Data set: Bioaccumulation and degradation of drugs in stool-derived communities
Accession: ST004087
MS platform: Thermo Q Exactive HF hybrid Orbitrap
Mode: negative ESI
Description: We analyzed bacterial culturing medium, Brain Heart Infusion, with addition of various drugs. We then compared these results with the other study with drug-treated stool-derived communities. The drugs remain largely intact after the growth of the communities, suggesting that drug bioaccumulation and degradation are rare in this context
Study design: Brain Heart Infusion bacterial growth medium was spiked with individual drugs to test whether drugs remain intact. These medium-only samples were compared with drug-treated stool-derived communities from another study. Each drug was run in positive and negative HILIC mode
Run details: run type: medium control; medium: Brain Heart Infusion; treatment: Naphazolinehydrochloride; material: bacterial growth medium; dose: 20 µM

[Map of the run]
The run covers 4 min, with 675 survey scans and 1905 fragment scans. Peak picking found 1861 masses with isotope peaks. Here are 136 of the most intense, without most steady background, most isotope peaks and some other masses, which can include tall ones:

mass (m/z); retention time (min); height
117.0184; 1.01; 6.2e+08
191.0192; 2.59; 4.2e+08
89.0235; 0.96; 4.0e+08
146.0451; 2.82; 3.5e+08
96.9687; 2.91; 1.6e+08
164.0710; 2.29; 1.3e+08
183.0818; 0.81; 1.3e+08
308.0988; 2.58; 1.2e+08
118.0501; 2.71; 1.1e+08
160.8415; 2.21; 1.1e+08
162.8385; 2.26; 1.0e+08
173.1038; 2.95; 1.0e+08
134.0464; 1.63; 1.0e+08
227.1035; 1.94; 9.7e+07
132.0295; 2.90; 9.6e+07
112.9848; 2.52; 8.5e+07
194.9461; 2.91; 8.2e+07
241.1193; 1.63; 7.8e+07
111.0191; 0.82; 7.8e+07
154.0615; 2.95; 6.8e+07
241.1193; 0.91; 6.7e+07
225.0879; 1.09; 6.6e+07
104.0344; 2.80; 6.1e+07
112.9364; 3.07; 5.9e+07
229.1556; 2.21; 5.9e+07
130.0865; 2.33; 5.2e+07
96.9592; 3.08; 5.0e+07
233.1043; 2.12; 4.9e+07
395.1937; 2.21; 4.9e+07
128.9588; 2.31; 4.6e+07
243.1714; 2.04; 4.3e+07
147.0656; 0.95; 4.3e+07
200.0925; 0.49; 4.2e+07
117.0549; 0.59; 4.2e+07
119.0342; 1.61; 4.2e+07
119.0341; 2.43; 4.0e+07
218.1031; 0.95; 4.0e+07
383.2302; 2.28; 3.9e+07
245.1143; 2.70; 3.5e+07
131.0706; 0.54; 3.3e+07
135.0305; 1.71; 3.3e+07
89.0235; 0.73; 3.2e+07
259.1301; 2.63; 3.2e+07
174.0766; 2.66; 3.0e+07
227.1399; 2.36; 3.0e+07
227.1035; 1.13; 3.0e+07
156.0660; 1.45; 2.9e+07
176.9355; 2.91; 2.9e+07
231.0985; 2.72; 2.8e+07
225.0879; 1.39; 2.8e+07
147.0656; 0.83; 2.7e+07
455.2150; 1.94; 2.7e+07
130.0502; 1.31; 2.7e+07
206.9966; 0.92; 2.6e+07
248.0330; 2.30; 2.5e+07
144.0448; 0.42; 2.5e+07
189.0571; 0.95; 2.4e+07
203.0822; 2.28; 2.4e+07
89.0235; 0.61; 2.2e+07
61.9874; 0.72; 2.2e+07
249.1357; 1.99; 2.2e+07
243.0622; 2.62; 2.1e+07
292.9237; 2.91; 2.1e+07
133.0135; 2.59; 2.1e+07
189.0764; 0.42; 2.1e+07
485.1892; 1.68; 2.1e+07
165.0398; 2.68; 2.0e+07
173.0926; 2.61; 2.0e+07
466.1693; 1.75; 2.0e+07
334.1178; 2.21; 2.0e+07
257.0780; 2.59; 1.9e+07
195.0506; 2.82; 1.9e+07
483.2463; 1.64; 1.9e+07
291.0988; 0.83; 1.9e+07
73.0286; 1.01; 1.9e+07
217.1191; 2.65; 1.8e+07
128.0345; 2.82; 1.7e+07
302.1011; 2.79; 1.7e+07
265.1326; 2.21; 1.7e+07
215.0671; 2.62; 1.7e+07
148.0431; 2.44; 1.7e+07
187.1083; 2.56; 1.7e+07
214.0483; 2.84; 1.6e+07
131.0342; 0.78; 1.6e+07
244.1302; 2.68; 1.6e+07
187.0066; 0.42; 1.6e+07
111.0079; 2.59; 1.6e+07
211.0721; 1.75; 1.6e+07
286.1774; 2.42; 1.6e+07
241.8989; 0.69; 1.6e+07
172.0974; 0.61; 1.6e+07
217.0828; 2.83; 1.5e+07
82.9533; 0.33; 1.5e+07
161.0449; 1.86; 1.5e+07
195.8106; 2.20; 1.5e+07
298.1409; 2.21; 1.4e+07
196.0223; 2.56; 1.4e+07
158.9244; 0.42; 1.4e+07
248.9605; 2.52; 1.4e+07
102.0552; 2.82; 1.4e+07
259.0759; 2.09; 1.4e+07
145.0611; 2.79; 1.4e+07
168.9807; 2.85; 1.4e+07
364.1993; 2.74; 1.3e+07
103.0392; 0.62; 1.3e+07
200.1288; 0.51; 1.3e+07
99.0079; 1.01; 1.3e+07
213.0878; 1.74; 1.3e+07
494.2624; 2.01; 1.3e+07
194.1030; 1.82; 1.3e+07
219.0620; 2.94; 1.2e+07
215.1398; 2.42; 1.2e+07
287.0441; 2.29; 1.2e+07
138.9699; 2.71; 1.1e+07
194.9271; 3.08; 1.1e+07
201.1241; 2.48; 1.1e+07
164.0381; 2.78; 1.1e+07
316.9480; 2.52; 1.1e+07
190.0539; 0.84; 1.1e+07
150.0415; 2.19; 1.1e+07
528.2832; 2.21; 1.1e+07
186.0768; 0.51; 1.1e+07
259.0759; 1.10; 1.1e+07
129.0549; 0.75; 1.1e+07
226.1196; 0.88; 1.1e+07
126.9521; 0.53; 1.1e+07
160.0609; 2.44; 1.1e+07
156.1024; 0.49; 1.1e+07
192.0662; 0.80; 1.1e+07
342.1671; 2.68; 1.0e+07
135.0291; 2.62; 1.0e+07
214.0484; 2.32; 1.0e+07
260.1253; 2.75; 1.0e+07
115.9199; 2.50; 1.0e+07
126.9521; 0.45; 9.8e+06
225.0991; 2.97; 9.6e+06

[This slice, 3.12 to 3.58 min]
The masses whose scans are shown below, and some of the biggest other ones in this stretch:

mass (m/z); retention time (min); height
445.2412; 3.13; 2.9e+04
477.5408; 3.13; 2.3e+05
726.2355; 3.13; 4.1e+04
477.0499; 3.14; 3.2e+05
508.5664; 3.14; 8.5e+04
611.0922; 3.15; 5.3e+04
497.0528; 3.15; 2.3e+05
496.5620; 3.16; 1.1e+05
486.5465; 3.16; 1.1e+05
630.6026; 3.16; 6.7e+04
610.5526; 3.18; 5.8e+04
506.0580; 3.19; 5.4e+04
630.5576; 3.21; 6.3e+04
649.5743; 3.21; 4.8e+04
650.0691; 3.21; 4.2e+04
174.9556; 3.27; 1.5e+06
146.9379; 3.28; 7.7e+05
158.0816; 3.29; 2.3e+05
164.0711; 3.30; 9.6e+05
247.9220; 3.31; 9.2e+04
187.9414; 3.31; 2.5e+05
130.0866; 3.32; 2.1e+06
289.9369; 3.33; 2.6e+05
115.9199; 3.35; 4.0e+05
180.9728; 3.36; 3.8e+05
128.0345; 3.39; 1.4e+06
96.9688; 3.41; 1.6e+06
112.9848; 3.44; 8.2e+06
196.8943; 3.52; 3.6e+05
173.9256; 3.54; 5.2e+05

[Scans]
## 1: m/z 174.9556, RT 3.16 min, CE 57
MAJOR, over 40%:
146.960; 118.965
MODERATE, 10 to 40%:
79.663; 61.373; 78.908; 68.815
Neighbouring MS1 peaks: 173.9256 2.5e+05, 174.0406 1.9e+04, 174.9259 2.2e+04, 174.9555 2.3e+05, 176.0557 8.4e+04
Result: Ion formula probably CH5O6P2-. Much of the strong signal is not assigned to this ion.

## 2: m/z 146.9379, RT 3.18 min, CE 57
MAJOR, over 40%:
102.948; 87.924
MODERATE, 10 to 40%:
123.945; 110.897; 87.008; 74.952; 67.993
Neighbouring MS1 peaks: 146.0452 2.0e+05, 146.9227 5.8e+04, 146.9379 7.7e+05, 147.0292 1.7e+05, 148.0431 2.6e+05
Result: Reads as iron adduct ion (FeC2H3O4-). This scan alone may not settle the call. (p = 0.94)

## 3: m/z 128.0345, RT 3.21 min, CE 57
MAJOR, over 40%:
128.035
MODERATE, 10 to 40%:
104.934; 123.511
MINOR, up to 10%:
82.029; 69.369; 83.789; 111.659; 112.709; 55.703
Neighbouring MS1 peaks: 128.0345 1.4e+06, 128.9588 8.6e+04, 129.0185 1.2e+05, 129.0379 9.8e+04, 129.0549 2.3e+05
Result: Composition C5H6NO3-; not identified further. This scan alone may not settle the call.

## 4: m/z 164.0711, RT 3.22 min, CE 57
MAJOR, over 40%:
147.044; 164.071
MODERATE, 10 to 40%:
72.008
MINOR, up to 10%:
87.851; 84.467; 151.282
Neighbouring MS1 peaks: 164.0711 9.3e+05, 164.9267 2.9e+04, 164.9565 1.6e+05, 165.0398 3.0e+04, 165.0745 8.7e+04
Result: C9H11NO2, seen as [M-H]-; assigned to Phenylalanine, NC(Cc1ccccc1)C(=O)O. (p = 0.97). Likely class: Carboxylic acids and derivatives.
Possible structures for C9H11NO2 [M-H]- (probability):
Phenylalanine, NC(Cc1ccccc1)C(=O)O (97%)
other (3%)
Peak formulas, by exact mass:
72.008 C2H2NO2- (C7H8 lost)
147.044 C9H7O2- (NH3 lost)
164.071 C9H10NO2- (precursor)

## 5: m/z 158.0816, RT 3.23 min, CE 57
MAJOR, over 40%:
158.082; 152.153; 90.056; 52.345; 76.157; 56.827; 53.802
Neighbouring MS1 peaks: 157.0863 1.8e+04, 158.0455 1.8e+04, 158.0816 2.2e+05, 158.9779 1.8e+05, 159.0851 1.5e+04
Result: Ion formula probably C7H12NO3-. This scan alone may not settle the call. Much of the strong signal is not assigned to this ion.

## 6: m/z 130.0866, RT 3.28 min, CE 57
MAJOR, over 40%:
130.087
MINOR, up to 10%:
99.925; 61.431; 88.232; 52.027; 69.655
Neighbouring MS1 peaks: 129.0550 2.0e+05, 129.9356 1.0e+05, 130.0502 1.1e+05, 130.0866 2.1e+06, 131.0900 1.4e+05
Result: Ion formula probably C6H12NO2-. This scan alone may not settle the call.

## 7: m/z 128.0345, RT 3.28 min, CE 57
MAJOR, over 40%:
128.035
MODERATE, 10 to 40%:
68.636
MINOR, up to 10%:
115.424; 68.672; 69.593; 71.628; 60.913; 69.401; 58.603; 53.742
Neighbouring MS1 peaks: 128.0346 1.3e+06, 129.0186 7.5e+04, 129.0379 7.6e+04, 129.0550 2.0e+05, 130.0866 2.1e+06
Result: Composition C5H6NO3-; not identified further. This scan alone may not settle the call.

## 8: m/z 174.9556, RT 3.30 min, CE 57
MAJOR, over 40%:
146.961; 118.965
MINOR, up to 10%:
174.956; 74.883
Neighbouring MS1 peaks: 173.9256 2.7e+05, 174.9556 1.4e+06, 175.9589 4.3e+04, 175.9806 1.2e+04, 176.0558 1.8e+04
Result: Likely inorganic or metal-containing ion. This scan alone may not settle the call. (p = 0.77)

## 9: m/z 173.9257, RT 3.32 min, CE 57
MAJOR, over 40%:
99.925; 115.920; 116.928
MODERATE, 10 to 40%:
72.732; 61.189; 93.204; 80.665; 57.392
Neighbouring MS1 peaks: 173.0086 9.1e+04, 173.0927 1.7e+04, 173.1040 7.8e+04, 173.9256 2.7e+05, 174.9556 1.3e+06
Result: Likely metal adduct ion. (p = 0.86)

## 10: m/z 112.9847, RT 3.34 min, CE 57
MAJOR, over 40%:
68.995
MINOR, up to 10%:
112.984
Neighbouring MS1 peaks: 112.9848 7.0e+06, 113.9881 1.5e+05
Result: Likely Trifluoroacetic acid, O=C(O)C(F)(F)F (C2HF3O2, [M-H]-). (p = 0.77). Likely class: Carboxylic acids and derivatives. This scan alone may not settle the call.
Possible structures for C2HF3O2 [M-H]- (probability):
Trifluoroacetic acid, O=C(O)C(F)(F)F (77%)
other (23%)
Peak formulas, by exact mass:
68.995 CF3- (CO2 lost)
112.984 C2F3O2- (precursor)

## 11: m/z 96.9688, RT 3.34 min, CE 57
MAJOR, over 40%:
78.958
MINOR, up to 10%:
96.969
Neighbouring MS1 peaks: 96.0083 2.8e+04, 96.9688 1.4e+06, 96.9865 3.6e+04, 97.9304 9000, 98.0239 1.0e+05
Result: Ion formula probably CH2ClO3-. This scan alone may not settle the call. (p = 0.79).
Peak formulas, by exact mass:
78.958 CClO2- (H2O lost)
96.969 CH2ClO3- (precursor)

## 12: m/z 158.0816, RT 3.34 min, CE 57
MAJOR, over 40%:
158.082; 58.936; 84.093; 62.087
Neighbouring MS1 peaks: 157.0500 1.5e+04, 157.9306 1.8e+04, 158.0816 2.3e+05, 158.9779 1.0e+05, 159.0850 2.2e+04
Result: Ion formula probably C7H12NO3-. This scan alone may not settle the call.

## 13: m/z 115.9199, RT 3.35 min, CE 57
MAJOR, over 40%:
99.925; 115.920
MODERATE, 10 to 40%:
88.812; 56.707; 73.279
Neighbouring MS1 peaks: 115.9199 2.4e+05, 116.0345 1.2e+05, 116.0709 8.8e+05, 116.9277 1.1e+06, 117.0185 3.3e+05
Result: Likely inorganic or metal-containing ion. This scan alone may not settle the call. (p = 0.78) The spectrum may be mixed.

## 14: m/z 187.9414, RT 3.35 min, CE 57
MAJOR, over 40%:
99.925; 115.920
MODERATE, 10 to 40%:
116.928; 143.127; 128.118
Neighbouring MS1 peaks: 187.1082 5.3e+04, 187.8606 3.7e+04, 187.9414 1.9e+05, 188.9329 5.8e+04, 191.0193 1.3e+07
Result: Likely inorganic or metal-containing ion. (p = 0.65)

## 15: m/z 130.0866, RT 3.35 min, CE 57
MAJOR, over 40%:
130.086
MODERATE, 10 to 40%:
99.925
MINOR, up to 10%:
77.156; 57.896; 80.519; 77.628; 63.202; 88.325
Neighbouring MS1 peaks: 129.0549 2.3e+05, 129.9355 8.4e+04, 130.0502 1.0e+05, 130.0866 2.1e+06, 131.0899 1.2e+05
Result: Ion formula probably C6H12NO2-. This scan alone may not settle the call.

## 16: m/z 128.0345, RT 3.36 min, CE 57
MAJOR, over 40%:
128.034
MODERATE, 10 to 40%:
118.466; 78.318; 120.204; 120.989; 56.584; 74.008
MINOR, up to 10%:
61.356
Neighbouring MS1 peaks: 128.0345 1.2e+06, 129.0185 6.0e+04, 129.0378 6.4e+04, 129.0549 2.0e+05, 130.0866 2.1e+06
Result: Composition C5H6NO3-; not identified further. This scan alone may not settle the call.

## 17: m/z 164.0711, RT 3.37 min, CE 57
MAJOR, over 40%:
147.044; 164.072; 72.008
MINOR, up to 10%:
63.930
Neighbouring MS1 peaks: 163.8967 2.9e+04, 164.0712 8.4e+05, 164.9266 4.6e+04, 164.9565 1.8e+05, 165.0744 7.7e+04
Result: C9H10NO2-; most likely C9H11NO2 as [M-H]-. No structure assigned. (p = 0.79).
Possible structures for C9H11NO2 [M-H]- (probability):
Phenylalanine, NC(Cc1ccccc1)C(=O)O (36%)
other (64%)
Peak formulas, by exact mass:
72.008 C2H2NO2- (C7H8 lost)
147.044 C9H7O2- (NH3 lost)
164.072 C9H10NO2- (precursor)

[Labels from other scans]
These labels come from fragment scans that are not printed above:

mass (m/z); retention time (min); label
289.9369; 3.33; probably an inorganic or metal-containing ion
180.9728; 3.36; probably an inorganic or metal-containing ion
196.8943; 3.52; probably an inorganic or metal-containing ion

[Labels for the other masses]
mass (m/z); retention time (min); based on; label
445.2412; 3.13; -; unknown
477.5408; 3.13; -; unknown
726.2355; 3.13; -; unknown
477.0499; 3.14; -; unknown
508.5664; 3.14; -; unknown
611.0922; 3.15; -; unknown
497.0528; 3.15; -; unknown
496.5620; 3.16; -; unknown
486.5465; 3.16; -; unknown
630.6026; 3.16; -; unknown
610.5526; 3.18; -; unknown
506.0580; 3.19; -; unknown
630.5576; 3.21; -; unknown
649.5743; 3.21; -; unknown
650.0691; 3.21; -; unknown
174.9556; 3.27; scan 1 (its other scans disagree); tentatively CH5O6P2- (the spectrum may be mixed)
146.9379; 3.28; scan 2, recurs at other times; probably an iron adduct ion (perhaps background, or a peak's tail)
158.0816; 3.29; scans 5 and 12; tentatively C7H12NO3- (the spectrum may be mixed)
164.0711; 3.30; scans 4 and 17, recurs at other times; Phenylalanine, C9H11NO2 [M-H]- (perhaps background, or a peak's tail)
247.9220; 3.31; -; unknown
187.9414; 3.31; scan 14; probably an inorganic or metal-containing ion
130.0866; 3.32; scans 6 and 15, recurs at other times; tentatively C6H12NO2- (perhaps background, or a peak's tail)
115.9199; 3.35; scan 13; probably an inorganic or metal-containing ion
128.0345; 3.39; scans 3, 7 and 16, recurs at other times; probably C5H6NO3- (perhaps background, or a peak's tail)
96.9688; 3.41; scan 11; tentatively CH2ClO3-
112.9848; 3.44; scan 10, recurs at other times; likely Trifluoroacetic acid, C2HF3O2 [M-H]-, usually a lab contaminant (perhaps background, or a peak's tail)
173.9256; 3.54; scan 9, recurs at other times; probably a metal adduct ion (perhaps background, or a peak's tail)